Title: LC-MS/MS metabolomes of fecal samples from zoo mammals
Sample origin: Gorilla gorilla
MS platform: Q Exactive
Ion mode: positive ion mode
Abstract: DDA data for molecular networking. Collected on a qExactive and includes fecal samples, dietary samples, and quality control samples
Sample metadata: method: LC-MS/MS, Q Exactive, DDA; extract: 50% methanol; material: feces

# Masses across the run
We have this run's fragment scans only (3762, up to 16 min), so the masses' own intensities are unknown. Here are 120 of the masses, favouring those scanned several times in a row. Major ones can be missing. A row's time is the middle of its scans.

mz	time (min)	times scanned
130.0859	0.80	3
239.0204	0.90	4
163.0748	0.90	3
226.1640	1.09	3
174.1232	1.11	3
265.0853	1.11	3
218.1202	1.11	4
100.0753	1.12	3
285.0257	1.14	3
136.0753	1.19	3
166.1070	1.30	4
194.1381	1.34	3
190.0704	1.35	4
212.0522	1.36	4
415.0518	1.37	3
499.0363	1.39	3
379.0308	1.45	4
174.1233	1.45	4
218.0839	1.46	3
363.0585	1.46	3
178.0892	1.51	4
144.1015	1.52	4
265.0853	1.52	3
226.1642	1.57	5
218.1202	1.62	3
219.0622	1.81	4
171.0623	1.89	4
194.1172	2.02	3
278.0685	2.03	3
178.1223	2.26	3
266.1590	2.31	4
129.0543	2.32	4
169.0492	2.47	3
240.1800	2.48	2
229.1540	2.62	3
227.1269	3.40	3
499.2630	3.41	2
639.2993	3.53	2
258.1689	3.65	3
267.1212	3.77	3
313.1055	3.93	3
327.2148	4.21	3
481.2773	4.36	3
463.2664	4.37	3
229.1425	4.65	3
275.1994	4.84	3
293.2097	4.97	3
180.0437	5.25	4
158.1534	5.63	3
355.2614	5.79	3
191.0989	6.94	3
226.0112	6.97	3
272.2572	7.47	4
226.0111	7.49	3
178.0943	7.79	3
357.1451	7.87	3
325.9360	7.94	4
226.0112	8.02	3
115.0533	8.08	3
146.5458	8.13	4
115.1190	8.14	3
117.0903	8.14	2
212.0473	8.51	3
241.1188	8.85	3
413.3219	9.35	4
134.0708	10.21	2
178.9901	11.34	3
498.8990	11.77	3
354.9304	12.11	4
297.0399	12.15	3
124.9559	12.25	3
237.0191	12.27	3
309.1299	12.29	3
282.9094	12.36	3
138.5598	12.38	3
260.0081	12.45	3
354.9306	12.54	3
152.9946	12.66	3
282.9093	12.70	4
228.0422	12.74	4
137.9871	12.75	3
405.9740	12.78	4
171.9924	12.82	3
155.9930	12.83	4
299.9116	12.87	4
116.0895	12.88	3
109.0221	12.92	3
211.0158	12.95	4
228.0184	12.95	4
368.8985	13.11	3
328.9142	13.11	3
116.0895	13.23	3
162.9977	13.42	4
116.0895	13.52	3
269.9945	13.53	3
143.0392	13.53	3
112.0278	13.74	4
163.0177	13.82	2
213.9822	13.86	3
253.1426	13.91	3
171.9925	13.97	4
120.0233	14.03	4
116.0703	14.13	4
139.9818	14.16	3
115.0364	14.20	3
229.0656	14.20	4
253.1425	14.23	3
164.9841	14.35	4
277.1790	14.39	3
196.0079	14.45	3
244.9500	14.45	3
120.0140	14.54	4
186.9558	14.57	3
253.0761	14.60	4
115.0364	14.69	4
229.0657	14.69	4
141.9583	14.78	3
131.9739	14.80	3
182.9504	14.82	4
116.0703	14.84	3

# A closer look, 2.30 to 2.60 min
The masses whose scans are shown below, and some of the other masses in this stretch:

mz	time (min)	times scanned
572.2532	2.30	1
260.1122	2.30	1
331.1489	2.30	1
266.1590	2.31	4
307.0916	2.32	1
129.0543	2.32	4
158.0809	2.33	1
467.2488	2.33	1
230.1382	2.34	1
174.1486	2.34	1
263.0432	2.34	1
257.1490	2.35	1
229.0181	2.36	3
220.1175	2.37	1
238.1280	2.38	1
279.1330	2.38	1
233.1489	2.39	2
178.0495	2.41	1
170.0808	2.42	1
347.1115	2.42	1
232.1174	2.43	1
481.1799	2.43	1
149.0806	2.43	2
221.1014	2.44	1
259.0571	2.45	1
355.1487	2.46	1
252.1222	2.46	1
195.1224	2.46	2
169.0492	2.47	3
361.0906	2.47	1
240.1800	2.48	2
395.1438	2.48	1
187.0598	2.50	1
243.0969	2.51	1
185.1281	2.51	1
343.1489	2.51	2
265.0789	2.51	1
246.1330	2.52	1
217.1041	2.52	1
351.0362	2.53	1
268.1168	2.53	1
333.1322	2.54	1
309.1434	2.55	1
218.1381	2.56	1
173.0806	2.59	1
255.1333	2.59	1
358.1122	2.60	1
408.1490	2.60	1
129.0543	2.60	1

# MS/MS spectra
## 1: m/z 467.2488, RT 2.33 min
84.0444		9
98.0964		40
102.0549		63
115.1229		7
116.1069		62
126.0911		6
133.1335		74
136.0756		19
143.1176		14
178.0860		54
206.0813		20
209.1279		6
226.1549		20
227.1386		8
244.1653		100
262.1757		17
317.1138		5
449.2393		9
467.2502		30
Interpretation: Fragments with one fitting formula: 143.1176 C7H15N2O+, 136.0756 C8H10NO+, 133.1335 C6H17N2O+, 126.0911 C7H12NO+, 116.1069 C6H14NO+, 115.1229 C6H15N2+, 102.0549 C4H8NO2+, 98.0964 C6H12N+, 84.0444 C4H6NO+. Often a marker: 136.0756 (tyrosine immonium); isomers are possible. Ranked ion formulas (unconfirmed): C22H35N4O7+, score 0.44. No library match.

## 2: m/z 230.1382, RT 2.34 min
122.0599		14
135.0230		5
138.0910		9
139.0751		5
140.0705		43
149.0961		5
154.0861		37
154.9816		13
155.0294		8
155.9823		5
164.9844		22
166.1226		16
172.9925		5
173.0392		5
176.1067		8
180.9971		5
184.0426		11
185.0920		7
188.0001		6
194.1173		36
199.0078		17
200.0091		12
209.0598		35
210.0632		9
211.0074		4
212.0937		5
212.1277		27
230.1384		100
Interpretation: Tentative composition C11H20NO4+. This scan alone may not settle the call. (p = 0.59).
Peaks: 230.1384 = C11H20NO4+ (precursor) | 212.1277 = C11H18NO3+ | 194.1173 = C11H16NO2+ | 176.1067 = C11H14NO+ | 166.1226 = C10H16NO+ | 154.0861 = C8H12NO2+ | 149.0961 = C10H13O+ | 140.0705 = C7H10NO2+ | 139.0751 = C8H11O2+ | 138.0910 = C8H12NO+ | 122.0599 = C7H8NO+
Candidates for C11H19NO4 [M+H]+, with the chance of each: 1-(5-carboxypentyl)pyrrolidine-2-carboxylic acid, O=C(O)CCCCCN1CCCC1C(=O)O (13%) | CC(C)CC(C(=O)O)N1CCCC1C(=O)O (7%) | O=C(O)CCCC(NC1CCCC1)C(=O)O (3%) | none of these (77%)

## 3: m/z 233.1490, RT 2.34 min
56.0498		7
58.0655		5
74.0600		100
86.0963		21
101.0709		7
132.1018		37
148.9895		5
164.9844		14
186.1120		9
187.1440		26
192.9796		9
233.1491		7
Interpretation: Likely formula C10H20N2O4 ([M+H]+, ion C10H21N2O4+). (p = 0.96).
Peaks: 233.1491 = C10H21N2O4+ (precursor) | 187.1440 = C9H19N2O2+ | 186.1120 = C9H16NO3+ | 132.1018 = C6H14NO2+ | 101.0709 = C4H9N2O+ | 86.0963 = C5H12N+ | 74.0600 = C3H8NO+ | 58.0655 = C3H8N+ | 56.0498 = C3H6N+

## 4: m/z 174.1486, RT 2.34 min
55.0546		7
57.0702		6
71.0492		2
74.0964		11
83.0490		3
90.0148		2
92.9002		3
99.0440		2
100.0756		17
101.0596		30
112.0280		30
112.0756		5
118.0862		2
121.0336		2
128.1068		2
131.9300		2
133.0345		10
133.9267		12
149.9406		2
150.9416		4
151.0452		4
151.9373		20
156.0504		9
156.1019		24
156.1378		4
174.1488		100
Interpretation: Tentative composition C9H20NO2+. This spectrum alone may not be enough to confirm it.

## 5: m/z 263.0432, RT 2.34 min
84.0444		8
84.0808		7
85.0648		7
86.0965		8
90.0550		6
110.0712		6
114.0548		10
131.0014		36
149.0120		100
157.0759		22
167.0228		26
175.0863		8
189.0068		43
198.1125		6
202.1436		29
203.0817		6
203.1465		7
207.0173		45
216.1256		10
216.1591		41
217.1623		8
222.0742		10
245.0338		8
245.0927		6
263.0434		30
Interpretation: Likely metal adduct ion. (p = 0.53)

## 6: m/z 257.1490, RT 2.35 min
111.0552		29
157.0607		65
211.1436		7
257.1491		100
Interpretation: Tentative composition C12H21N2O4+. (p = 0.79).
Peaks: 257.1491 = C12H21N2O4+ (precursor) | 211.1436 = C11H19N2O2+ | 157.0607 = C6H9N2O3+ | 111.0552 = C5H7N2O+

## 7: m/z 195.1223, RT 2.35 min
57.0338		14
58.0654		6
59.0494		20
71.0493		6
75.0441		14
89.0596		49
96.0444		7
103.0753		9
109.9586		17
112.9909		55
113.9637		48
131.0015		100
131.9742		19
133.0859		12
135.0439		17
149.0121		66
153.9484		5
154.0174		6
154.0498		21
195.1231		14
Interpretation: Tentative composition C8H19O5+. Much of the strong signal is not assigned to this ion.

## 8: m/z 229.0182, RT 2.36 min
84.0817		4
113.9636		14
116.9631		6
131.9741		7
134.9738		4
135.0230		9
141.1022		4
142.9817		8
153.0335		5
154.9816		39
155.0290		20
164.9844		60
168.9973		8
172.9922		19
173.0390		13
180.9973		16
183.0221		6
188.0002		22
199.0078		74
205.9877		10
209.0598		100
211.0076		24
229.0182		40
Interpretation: Reads as iron adduct ion (FeC5H17O4S+). This scan alone may not settle the call. (p = 0.87)

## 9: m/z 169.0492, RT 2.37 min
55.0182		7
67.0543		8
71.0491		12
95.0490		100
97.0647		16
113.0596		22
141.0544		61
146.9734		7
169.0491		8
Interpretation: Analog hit: patulin | O=C1C=C2C(=CCOC2O)O1 | [M+H]+ | delta +14.0157 | +CH2. So [M+H]+ of C8H8O4. The link is tentative.
Peaks: 169.0491 = C8H9O4+ (precursor) | 141.0544 = C7H9O3+ | 113.0596 = C6H9O2+ | 97.0647 = C6H9O+ | 95.0490 = C6H7O+ | 71.0491 = C4H7O+ | 67.0543 = C5H7+ | 55.0182 = C3H3O+

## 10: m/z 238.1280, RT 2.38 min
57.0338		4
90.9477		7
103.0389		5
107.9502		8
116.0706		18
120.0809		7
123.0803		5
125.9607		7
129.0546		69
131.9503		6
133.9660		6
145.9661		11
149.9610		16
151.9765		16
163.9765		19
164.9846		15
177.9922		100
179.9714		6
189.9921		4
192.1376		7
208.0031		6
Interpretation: Fragments with one fitting formula: 120.0809 C8H10N+, 116.0706 C5H10NO2+. No formula scored well. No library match.

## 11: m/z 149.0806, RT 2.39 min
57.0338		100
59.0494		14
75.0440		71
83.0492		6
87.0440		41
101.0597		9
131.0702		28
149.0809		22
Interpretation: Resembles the [M+H]+ spectrum of Ethylene glycol diglycidyl ether (C(COCC1CO1)OCC1CO1, m/z 175.0965); the precursor differs by -C2H2. Ion C6H13O4+, neutral C6H12O4. Suggests C2H2 fewer. Treat the relationship as a lead only.
Peaks: 149.0809 = C6H13O4+ (precursor) | 131.0702 = C6H11O3+ | 101.0597 = C5H9O2+ | 87.0440 = C4H7O2+ | 83.0492 = C5H7O+ | 75.0440 = C3H7O2+ | 59.0494 = C3H7O+ | 57.0338 = C3H5O+

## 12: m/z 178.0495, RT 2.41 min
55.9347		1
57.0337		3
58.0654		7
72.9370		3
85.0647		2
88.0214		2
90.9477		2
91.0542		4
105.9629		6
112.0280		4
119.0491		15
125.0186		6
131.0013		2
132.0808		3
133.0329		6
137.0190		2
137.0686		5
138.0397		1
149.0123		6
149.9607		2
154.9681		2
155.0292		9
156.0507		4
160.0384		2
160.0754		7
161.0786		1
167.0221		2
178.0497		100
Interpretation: Tentative composition C9H8NO3+. Possibly formed in the source.

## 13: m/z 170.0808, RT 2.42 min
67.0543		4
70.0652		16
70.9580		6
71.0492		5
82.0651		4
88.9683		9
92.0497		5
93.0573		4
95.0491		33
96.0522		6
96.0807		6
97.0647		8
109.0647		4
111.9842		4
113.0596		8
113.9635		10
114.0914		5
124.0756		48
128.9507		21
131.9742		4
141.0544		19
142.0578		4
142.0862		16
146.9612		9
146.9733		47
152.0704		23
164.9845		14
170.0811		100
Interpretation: Tentative composition C8H12NO3+. This scan alone may not settle the call. (p = 0.89).
Peaks: 170.0811 = C8H12NO3+ (precursor) | 152.0704 = C8H10NO2+ | 142.0862 = C7H12NO2+ | 141.0544 = C7H9O3+ | 124.0756 = C7H10NO+ | 114.0914 = C6H12NO+ | 113.0596 = C6H9O2+ | 109.0647 = C7H9O+ | 97.0647 = C6H9O+ | 96.0807 = C6H10N+ | 95.0491 = C6H7O+ | 92.0497 = C6H6N+ | 82.0651 = C5H8N+ | 71.0492 = C4H7O+ | 70.0652 = C4H8N+ | 67.0543 = C5H7+

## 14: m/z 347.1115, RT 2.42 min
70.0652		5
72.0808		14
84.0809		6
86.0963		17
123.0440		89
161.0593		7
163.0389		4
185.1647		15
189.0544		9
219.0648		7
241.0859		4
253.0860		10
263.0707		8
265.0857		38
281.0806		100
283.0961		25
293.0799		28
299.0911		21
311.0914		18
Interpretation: Mass differences fit 2 H2O to 311.0914, 3 H2O to 293.0799, CH2O2 + H2O to 283.0961. Fragments with one fitting formula: 123.0440 C7H7O2+, 86.0963 C5H12N+, 84.0809 C5H10N+, 72.0808 C4H10N+. Often a marker: 86.0963 (leucine or isoleucine immonium); isomers are possible. No formula scored well. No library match.

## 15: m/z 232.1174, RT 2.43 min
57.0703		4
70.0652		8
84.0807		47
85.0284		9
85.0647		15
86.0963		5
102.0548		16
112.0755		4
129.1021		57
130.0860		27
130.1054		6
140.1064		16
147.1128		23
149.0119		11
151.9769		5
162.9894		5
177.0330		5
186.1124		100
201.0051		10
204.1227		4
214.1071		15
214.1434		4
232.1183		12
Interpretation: Likely formula C10H17NO5 ([M+H]+, ion C10H18NO5+). (p = 0.79).
Peaks: 232.1183 = C10H18NO5+ (precursor) | 214.1071 = C10H16NO4+ | 204.1227 = C9H18NO4+ | 186.1124 = C9H16NO3+ | 140.1064 = C8H14NO+ | 130.0860 = C6H12NO2+ | 112.0755 = C6H10NO+ | 102.0548 = C4H8NO2+ | 86.0963 = C5H12N+ | 85.0647 = C5H9O+ | 85.0284 = C4H5O2+ | 84.0807 = C5H10N+ | 70.0652 = C4H8N+ | 57.0703 = C4H9+

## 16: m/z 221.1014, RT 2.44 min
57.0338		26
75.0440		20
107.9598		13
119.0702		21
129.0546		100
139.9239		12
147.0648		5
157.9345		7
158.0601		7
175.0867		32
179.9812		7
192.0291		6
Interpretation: Likely formula C9H16O6 ([M+H]+, ion C9H17O6+). (p = 0.85).
Peaks: 147.0648 = C6H11O4+ | 129.0546 = C6H9O3+ | 119.0702 = C5H11O3+ | 75.0440 = C3H7O2+ | 57.0338 = C3H5O+

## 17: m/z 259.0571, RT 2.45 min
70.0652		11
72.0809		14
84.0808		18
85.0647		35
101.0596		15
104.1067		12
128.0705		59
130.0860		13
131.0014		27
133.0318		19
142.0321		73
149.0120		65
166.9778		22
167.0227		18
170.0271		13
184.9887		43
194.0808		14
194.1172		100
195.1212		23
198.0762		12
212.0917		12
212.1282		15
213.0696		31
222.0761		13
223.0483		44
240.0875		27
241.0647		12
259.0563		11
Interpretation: Elutes with scan 16, and together they fit one molecule, C9H16O6, as [M+H]+ there and [M+K]+ here. Without that clue: Fragments with one fitting formula: 130.0860 C6H12NO2+, 128.0705 C6H10NO2+, 101.0596 C5H9O2+, 85.0647 C5H9O+, 84.0808 C5H10N+, 70.0652 C4H8N+. Often a marker: 84.0808 (lysine or pipecolate immonium); isomers are possible. No formula scored well. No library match.

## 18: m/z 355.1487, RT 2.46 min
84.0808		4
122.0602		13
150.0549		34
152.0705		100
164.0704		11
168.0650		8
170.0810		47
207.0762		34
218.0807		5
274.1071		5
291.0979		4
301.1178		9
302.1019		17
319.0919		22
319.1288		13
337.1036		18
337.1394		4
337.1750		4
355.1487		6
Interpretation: Likely formula C16H22N2O7 ([M+H]+, ion C16H23N2O7+). (p = 0.73).
Peaks: 355.1487 = C16H23N2O7+ (precursor) | 337.1394 = C16H21N2O6+ | 319.1288 = C16H19N2O5+ | 302.1019 = C16H16NO5+ | 301.1178 = C16H17N2O4+ | 291.0979 = C14H15N2O5+ | 274.1071 = C15H16NO4+ | 218.0807 = C12H12NO3+ | 207.0762 = C10H11N2O3+ | 170.0810 = C8H12NO3+ | 168.0650 = C8H10NO3+ | 164.0704 = C9H10NO2+ | 152.0705 = C8H10NO2+ | 150.0549 = C8H8NO2+ | 122.0602 = C7H8NO+ | 84.0808 = C5H10N+

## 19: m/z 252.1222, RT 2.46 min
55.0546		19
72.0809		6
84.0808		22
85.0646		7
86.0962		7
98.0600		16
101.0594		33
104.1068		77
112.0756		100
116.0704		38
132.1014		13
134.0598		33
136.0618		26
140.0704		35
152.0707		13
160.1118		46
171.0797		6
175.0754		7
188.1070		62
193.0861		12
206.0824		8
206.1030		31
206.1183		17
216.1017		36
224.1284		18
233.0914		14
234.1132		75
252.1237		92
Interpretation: Likely formula C13H17NO4 ([M+H]+, ion C13H18NO4+). (p = 0.98).
Peaks: 252.1237 = C13H18NO4+ (precursor) | 234.1132 = C13H16NO3+ | 224.1284 = C12H18NO3+ | 216.1017 = C13H14NO2+ | 206.1183 = C12H16NO2+ | 193.0861 = C11H13O3+ | 188.1070 = C12H14NO+ | 175.0754 = C11H11O2+ | 171.0797 = C12H11O+ | 160.1118 = C11H14N+ | 152.0707 = C8H10NO2+ | 140.0704 = C7H10NO2+ | 134.0598 = C8H8NO+ | 132.1014 = C6H14NO2+ | 116.0704 = C5H10NO2+ | 112.0756 = C6H10NO+ | 104.1068 = C5H14NO+ | 101.0594 = C5H9O2+ | 98.0600 = C5H8NO+ | 86.0962 = C5H12N+ | 85.0646 = C5H9O+ | 84.0808 = C5H10N+ | 72.0809 = C4H10N+ | 55.0546 = C4H7+
Candidates for C13H17NO4 [M+H]+, with the chance of each: O=C(O)CCCCNCC(=O)c1ccc(O)cc1 (in silico) (20%) | none of these (80%)

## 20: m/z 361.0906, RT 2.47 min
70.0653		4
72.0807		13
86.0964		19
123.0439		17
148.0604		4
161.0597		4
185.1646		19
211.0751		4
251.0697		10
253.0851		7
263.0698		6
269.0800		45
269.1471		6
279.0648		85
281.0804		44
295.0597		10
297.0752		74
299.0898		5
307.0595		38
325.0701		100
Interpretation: Mass differences fit 2 H2O to 325.0701, 3 H2O to 307.0595, CH2O2 + H2O to 297.0752. Fragments with one fitting formula: 123.0439 C7H7O2+, 86.0964 C5H12N+, 72.0807 C4H10N+. Often a marker: 86.0964 (leucine or isoleucine immonium); isomers are possible. No formula scored well. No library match.

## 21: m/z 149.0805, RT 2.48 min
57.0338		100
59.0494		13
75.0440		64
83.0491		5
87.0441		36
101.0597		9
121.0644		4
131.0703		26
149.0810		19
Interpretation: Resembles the [M+H]+ spectrum of Ethylene glycol diglycidyl ether (C(COCC1CO1)OCC1CO1, m/z 175.0965); the precursor differs by -C2H2. So [M+H]+ of C6H12O4. Likely change: C2H2 fewer. The formula is firmer than the structure.
Peaks: 149.0810 = C6H13O4+ (precursor) | 131.0703 = C6H11O3+ | 101.0597 = C5H9O2+ | 87.0441 = C4H7O2+ | 83.0491 = C5H7O+ | 75.0440 = C3H7O2+ | 59.0494 = C3H7O+ | 57.0338 = C3H5O+

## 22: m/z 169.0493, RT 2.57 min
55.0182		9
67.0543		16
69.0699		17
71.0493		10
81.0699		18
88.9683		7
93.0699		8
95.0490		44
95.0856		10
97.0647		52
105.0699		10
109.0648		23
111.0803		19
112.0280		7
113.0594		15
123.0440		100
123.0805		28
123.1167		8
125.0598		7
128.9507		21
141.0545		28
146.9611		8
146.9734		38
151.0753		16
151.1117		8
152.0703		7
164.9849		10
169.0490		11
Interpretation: Composition C8H9O4+; not identified further. (p = 0.99).
Peaks: 169.0490 = C8H9O4+ (precursor) | 141.0545 = C7H9O3+ | 125.0598 = C7H9O2+ | 123.0440 = C7H7O2+ | 113.0594 = C6H9O2+ | 97.0647 = C6H9O+ | 95.0490 = C6H7O+ | 81.0699 = C6H9+ | 71.0493 = C4H7O+ | 69.0699 = C5H9+ | 67.0543 = C5H7+ | 55.0182 = C3H3O+
Candidates for C8H8O4 [M+H]+, with the chance of each: Norcantharidin, O=C1OC(=O)C2C3CCC(O3)C12 (11%) | none of these (89%)

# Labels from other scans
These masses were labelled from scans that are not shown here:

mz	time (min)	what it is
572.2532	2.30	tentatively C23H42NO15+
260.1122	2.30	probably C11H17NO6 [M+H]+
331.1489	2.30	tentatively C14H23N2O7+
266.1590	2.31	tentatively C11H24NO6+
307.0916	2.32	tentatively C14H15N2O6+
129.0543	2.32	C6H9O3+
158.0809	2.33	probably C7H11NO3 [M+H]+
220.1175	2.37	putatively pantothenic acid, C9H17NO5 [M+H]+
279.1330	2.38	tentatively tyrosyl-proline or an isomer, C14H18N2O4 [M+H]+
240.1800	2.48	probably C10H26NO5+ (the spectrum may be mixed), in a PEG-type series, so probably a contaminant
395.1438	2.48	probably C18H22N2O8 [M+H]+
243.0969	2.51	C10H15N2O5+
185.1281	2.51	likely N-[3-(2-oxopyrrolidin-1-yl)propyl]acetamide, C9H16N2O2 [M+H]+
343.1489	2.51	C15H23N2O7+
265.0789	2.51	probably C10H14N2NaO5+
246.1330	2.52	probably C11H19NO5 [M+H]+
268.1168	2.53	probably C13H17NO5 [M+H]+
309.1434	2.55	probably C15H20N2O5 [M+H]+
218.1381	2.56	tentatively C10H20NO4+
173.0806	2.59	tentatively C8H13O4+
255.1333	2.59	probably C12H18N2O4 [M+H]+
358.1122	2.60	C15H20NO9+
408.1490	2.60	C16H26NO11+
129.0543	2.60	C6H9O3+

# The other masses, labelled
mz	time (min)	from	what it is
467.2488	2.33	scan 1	unknown
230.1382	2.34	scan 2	tentatively C11H20NO4+
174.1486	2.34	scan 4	tentatively C9H20NO2+
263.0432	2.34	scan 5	probably a metal adduct ion
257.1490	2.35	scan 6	tentatively C12H21N2O4+
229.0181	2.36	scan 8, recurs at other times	probably an iron adduct ion (perhaps background, or a peak's tail)
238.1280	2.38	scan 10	unknown
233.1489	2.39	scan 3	probably C10H20N2O4 [M+H]+
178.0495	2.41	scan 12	tentatively C9H8NO3+
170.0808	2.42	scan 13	tentatively C8H12NO3+
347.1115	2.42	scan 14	unknown
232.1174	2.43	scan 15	probably C10H17NO5 [M+H]+
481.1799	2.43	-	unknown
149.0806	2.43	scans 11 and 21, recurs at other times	probably C6H12O4 [M+H]+ (perhaps background, or a peak's tail)
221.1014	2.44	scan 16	probably C9H16O6 [M+H]+
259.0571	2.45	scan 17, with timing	probably [M+K]+ of the molecule that gives 221.1014 (C9H16O6)
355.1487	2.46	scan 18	probably C16H22N2O7 [M+H]+
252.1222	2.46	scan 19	probably C13H17NO4 [M+H]+
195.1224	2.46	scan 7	tentatively C8H19O5+ (the spectrum may be mixed)
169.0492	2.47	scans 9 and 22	probably C8H8O4 [M+H]+
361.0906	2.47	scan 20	unknown
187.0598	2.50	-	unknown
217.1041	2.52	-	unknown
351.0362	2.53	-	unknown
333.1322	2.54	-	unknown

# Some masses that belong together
- At 2.44 min, 2 masses probably come from one molecule, C9H16O6: 221.1014 [M+H]+ and 259.0571 [M+K]+.